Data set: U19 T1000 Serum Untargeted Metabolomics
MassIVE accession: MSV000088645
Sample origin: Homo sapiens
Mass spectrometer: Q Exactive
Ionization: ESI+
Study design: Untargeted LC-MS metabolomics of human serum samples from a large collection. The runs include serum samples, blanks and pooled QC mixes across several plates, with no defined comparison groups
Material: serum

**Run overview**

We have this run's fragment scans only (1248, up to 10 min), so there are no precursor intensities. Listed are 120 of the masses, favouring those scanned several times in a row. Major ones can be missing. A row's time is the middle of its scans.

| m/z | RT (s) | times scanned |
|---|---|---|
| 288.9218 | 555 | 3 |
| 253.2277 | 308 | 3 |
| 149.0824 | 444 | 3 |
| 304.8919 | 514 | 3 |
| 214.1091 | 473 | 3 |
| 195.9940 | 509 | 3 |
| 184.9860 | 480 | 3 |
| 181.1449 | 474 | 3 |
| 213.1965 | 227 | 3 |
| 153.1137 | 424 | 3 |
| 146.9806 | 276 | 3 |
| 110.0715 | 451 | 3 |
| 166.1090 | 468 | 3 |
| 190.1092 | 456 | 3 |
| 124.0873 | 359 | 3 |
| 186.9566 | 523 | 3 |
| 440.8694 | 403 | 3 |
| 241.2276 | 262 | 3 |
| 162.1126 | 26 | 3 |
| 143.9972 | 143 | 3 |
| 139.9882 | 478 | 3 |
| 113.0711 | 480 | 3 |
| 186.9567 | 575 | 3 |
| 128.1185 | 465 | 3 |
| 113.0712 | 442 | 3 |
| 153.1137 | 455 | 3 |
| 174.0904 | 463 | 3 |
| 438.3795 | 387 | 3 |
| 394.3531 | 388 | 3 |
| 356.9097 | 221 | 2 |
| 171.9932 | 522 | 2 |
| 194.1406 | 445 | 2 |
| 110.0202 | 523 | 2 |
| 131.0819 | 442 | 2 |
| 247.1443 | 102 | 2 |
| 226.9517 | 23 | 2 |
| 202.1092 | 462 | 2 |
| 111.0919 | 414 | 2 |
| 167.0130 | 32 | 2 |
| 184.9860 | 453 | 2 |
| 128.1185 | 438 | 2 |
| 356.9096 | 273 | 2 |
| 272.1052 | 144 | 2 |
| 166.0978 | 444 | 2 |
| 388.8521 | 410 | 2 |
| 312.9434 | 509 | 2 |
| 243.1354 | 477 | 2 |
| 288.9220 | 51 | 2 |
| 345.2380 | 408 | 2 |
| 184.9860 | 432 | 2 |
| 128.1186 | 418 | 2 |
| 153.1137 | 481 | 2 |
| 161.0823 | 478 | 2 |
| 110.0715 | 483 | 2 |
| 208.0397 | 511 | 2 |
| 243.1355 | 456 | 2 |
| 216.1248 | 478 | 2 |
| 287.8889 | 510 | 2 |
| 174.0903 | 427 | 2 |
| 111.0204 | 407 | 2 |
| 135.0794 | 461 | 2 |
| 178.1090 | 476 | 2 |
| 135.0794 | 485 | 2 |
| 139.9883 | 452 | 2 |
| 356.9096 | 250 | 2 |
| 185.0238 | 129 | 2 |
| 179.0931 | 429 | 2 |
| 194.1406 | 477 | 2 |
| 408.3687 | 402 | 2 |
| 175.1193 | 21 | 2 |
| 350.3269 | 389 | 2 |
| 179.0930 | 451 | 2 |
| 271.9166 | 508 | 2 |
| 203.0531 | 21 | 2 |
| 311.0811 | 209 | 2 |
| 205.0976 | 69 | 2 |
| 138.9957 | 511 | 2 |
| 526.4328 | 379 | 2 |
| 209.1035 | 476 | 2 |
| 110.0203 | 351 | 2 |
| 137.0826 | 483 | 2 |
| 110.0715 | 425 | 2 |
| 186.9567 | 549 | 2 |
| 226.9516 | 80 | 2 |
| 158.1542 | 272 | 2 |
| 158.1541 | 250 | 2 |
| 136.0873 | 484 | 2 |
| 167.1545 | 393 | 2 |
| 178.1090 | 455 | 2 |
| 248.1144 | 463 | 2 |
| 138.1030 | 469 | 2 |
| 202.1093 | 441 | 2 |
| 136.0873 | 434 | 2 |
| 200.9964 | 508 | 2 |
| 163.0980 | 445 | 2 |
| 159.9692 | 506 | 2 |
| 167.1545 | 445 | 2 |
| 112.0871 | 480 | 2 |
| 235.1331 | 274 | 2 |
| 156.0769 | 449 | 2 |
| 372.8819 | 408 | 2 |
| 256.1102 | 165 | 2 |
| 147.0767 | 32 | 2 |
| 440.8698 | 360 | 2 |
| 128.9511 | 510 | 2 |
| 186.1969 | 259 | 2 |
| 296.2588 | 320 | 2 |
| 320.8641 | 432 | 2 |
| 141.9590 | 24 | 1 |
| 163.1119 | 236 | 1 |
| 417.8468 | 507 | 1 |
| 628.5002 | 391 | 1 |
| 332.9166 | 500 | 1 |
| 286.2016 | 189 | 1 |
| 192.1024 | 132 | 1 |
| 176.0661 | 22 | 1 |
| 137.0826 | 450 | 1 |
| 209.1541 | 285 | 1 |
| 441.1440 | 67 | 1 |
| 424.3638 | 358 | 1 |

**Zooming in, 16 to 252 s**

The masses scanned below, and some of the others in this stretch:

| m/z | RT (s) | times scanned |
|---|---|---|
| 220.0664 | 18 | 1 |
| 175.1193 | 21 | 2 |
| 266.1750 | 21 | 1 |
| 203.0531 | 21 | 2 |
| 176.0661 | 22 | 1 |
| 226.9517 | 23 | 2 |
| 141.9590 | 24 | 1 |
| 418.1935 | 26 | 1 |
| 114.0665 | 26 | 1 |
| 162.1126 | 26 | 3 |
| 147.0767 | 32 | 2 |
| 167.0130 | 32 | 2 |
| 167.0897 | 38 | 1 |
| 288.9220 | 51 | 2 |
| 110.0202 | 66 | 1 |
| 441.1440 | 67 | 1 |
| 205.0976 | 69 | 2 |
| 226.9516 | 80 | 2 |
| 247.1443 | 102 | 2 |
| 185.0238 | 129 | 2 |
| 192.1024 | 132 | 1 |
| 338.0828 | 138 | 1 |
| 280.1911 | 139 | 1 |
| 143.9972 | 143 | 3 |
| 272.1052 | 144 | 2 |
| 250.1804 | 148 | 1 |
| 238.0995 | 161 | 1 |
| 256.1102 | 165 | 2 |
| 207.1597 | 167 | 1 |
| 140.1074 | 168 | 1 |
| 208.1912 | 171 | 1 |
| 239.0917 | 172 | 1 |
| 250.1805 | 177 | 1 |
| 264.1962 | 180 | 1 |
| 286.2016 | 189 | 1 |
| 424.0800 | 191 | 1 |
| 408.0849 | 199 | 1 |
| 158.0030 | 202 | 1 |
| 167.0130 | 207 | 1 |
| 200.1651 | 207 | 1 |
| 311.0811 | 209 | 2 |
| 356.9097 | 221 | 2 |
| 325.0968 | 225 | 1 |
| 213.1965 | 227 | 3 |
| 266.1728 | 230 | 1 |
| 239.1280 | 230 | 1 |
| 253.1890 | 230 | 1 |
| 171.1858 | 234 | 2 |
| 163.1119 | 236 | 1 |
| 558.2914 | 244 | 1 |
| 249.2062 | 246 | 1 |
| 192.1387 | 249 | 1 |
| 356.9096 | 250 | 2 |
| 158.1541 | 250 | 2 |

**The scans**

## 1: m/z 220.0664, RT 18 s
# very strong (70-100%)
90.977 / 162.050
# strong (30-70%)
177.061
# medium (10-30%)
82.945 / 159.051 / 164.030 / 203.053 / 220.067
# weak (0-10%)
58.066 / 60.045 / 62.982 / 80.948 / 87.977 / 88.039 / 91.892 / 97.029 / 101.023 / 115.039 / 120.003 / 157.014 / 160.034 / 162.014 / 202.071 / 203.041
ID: Mass differences fit HNCO to 177.061. No formula scored well. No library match.

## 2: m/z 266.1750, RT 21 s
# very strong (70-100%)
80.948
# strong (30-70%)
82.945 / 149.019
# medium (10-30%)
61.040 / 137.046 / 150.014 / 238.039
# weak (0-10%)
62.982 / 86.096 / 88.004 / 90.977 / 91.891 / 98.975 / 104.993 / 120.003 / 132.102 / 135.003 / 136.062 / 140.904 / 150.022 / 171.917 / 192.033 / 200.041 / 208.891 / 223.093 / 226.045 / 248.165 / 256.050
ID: Fragments with one fitting formula: 132.102 C6H14NO2+. No formula scored well. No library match.

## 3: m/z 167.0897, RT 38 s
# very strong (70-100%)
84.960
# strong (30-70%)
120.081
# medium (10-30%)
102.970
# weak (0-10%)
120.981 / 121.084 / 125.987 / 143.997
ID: Ion formula C9H12NO2+; adduct and structure open. What was isolated is the M+1 isotope of that ion.

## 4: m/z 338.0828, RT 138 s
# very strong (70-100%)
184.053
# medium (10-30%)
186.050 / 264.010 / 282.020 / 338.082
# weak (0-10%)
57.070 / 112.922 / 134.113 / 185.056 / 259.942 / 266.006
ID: Ion C13H21ClNO5S+, likely [M+H]+ of C13H20ClNO5S; structure open. Likely class: Organic sulfuric acids and derivatives.

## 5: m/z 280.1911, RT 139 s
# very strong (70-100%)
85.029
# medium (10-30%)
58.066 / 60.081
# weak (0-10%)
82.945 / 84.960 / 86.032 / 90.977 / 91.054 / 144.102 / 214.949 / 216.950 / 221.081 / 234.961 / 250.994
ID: Ion formula C16H26NO3+; adduct and structure open.

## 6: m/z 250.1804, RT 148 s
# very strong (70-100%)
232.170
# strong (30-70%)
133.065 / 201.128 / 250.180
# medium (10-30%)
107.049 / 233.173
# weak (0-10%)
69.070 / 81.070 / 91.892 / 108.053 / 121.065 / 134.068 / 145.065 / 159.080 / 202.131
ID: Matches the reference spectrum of N,O-Didesvenlafaxine. Formula C15H23NO2, ion [M+H]+, structure CNCC(c1ccc(O)cc1)C1(O)CCCCC1. A positional isomer or stereoisomer could give the same spectrum. Compound class: Organooxygen compounds.

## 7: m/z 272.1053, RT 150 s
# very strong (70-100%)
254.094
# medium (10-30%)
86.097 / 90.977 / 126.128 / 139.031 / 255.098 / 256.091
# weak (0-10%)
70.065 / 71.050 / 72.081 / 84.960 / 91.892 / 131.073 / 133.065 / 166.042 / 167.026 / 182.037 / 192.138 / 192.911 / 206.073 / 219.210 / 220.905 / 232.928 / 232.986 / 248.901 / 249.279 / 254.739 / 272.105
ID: Ion C13H19ClNO3+, likely [M+H]+ of C13H18ClNO3; structure open.
Ranked candidates for C13H18ClNO3 [M+H]+:
- 0.12 CC(NC(C)(CO)CO)C(=O)c1cccc(Cl)c1 (in silico)
- 0.04 CC1NC(C)(CO)COC1(O)c1cccc(Cl)c1 (in silico)
- 0.03 2-(3-chlorophenyl)-4-hydroxy-3,5,5-trimethylmorpholin-2-ol, CC1N(O)C(C)(C)COC1(O)c1cccc(Cl)c1
- 0.81 none of these

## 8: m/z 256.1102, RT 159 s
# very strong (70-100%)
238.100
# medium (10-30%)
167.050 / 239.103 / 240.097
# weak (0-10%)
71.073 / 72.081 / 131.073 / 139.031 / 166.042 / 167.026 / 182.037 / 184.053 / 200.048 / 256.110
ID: Neutral formula C13H18ClNO2 ([M+H]+); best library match Radafaxine, SMILES CC1NC(C)(C)COC1(O)c1cccc(Cl)c1. Alternative with the same formula: hydroxybupropion (CC(NC(C)(C)CO)C(=O)c1cccc(Cl)c1). Compound class: Oxazinanes.

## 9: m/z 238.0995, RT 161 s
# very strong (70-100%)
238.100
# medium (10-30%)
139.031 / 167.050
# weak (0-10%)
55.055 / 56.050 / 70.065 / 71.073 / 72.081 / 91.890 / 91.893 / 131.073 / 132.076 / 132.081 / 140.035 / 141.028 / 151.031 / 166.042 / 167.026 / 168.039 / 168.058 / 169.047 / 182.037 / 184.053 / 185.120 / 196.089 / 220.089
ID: Comes out with scan 8, and together they fit one molecule, C13H18ClNO2, as [M+H]+ there and [M+H-H2O]+ here. The ion is then C13H17ClNO+.

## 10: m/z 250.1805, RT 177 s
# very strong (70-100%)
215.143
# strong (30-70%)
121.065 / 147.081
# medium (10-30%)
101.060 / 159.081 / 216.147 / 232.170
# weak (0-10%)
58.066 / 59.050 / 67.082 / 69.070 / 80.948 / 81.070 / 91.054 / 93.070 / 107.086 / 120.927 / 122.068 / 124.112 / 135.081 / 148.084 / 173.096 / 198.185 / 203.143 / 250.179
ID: [M+H]+ of N,N-Didesmethylvenlafaxine (C15H23NO2); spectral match. COc1ccc(C(CN)C2(O)CCCCC2)cc1. (Benzenoids > Phenol ethers)

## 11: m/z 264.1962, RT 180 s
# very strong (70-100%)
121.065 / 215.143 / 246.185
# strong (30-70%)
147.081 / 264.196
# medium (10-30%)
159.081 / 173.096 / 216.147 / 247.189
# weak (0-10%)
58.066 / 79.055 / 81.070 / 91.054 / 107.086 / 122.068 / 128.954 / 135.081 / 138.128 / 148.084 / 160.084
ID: Tentative: N-Desmethylvenlafaxine (C16H25NO2, [M+H]+), CNCC(c1ccc(OC)cc1)C1(O)CCCCC1, or a close isomer. (Benzenoids / Phenol ethers)

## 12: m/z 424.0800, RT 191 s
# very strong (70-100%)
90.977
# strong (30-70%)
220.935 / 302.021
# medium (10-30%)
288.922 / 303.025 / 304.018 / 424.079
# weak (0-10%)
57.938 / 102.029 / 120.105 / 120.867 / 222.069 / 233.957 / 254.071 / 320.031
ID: Ion C19H19ClNO8+, likely [M+H]+ of C19H18ClNO8; structure open.

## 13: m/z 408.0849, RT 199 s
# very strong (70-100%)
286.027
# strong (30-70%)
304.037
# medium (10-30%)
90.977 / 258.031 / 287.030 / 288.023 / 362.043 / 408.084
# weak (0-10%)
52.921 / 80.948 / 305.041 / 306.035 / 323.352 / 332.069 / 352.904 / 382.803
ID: Ion C19H19ClNO7+, likely [M+H]+ of C19H18ClNO7; structure open. Likely class: Benzene and substituted derivatives.
Ranked candidates for C19H18ClNO7 [M+H]+:
- 0.49 CCOC(=O)c1c(COCC(=O)O)nc(C)c(C(=O)O)c1-c1ccccc1Cl
- 0.03 CCOC(=O)c1c(C)nc(CO)c(C(=O)OCC(=O)O)c1-c1ccccc1Cl (in silico)
- 0.48 none of these

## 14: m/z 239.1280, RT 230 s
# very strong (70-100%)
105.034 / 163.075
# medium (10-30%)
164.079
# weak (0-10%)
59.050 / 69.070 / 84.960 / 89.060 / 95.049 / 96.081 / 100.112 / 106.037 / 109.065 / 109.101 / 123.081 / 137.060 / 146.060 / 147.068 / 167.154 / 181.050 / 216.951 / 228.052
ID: Ion C13H19O4+, likely [M+H]+ of C13H18O4; structure open.
Ranked candidates for C13H18O4 [M+H]+:
- 0.14 2-[2-(2-methoxyethoxy)ethoxy]-1-phenylethanone, COCCOCCOCC(=O)c1ccccc1
- 0.09 1-(2-hydroxypropoxy)propan-2-yl benzoate, CC(O)COCC(C)OC(=O)c1ccccc1
- 0.77 none of these

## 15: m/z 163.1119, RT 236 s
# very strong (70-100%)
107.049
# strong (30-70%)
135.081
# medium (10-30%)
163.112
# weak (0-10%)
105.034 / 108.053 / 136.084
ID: Ion formula C11H15O+; adduct and structure open.
Ranked candidates for C11H16O2 [M+H-H2O]+:
- 0.18 1-(4-ethoxyphenyl)propan-1-ol, CCOc1ccc(C(O)CC)cc1
- 0.82 none of these

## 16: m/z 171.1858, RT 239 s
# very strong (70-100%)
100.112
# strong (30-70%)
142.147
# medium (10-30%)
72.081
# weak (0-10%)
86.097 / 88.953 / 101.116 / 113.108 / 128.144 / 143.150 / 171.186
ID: Ion C10H23N2+, likely [M+H]+ of C10H22N2; structure open.
Ranked candidates for C10H22N2 [M+H]+:
- 0.17 N,N,N',N'-tetraethylethene-1,2-diamine, CCN(C=CN(CC)CC)CC
- 0.83 none of these

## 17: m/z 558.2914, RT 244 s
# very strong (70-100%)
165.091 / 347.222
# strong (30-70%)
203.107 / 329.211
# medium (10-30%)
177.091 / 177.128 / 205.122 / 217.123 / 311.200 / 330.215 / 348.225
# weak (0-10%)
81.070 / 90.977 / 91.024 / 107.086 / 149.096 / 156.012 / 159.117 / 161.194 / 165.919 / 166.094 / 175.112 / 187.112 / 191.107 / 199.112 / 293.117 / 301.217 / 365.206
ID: Ion C27H44NO11+, likely [M+NH4]+ of C27H40O11; structure open.

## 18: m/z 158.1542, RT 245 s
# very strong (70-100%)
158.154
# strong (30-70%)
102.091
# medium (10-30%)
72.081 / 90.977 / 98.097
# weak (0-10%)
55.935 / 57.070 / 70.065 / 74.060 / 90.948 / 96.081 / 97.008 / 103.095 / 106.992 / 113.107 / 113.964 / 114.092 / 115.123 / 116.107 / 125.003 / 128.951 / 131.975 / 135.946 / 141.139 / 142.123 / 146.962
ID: Ion C9H20NO+, likely [M+H]+ of C9H19NO; structure open.
Ranked candidates for C9H19NO [M+H]+:
- 0.11 N-(2-methylpropyl)pentanamide, CCCCC(=O)NCC(C)C
- 0.08 3-methyl-N-(2-methylpropyl)butanamide, CC(C)CNC(=O)CC(C)C
- 0.04 N,N-dibutylformamide, CCCCN(C=O)CCCC
- 0.77 none of these

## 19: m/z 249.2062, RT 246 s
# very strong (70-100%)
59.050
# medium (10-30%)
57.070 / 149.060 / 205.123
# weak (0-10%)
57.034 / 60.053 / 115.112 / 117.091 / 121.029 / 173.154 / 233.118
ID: Ion C13H29O4+, likely [M+H]+ of C13H28O4; structure open. Likely class: Organooxygen compounds.
Ranked candidates for C13H28O4 [M+H]+:
- 0.08 Tri(propylene glycol) butyl ether, CCCCOCC(C)OCC(C)OCC(C)O
- 0.04 2-[2-(2-butoxypropoxy)propoxy]propan-1-ol, CCCCOC(C)COC(C)COC(C)CO
- 0.04 3-[3-(3-butoxypropoxy)propoxy]propan-1-ol, CCCCOCCCOCCCOCCCO
- 0.84 none of these

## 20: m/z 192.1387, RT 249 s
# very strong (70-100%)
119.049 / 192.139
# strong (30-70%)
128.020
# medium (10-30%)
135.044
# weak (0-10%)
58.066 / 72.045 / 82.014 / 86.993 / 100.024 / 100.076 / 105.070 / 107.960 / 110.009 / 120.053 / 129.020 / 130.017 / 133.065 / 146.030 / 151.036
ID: Ion formula C12H18NO+; adduct and structure open. Likely class: Benzene and substituted derivatives.

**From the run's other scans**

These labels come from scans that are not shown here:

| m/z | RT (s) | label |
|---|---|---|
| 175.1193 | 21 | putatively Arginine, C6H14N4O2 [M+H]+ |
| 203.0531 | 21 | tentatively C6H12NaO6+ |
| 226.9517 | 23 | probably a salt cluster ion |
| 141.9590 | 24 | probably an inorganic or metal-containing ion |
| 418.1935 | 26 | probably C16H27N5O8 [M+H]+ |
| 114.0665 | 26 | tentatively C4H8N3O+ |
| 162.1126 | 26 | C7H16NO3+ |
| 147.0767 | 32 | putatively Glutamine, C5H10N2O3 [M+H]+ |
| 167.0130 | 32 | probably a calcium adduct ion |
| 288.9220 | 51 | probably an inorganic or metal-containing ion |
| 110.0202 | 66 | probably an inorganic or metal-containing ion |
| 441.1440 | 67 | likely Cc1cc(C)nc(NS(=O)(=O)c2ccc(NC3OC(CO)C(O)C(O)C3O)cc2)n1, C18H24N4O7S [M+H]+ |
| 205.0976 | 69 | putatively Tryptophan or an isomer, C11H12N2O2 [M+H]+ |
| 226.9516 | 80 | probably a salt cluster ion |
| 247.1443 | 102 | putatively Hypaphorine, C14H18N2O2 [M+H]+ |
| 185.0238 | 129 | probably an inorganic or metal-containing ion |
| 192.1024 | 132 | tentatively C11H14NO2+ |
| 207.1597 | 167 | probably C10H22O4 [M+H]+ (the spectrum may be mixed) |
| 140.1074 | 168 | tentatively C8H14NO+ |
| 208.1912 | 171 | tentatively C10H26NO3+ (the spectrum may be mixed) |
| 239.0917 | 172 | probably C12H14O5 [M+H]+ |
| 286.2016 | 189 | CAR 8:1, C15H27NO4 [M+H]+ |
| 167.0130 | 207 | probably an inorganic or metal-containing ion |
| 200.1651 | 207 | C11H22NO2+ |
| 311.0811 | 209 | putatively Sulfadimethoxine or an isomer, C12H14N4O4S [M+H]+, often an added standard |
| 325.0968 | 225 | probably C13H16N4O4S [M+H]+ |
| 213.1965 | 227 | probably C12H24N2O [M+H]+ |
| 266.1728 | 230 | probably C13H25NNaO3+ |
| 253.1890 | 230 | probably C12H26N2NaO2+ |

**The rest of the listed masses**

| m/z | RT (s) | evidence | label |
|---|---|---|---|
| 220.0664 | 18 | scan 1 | unknown |
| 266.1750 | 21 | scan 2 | unknown |
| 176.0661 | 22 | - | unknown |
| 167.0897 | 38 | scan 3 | perhaps an isotope peak of C9H12NO2+ |
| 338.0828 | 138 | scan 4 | probably C13H20ClNO5S [M+H]+ |
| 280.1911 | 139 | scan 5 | C16H26NO3+ |
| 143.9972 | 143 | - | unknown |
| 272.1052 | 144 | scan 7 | probably C13H18ClNO3 [M+H]+ |
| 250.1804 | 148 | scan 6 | putatively N,O-Didesvenlafaxine, C15H23NO2 [M+H]+ |
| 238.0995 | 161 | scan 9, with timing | probably [M+H-H2O]+ of the molecule that gives 256.1102 (putatively Radafaxine or an isomer) |
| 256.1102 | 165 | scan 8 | putatively Radafaxine or an isomer, C13H18ClNO2 [M+H]+ |
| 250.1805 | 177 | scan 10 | putatively N,N-Didesmethylvenlafaxine, C15H23NO2 [M+H]+ |
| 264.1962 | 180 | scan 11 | tentatively N-Desmethylvenlafaxine or an isomer, C16H25NO2 [M+H]+ |
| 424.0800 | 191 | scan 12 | probably C19H18ClNO8 [M+H]+ |
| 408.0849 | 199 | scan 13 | probably C19H18ClNO7 [M+H]+ |
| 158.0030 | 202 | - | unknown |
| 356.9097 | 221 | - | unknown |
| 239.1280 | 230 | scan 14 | probably C13H18O4 [M+H]+ |
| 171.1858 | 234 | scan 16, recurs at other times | probably C10H22N2 [M+H]+ (perhaps background, or a peak's tail) |
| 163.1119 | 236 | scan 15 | C11H15O+ |
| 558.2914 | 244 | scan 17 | probably C27H40O11 [M+NH4]+ |
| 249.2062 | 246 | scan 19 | probably C13H28O4 [M+H]+ |
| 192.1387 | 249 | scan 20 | C12H18NO+ |
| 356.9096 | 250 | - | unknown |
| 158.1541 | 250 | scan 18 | probably C9H19NO [M+H]+ |

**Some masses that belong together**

- At 165 s, 2 masses probably come from one molecule, putatively Radafaxine or an isomer (C13H18ClNO2): 256.1102 [M+H]+ and 238.0995 [M+H-H2O]+.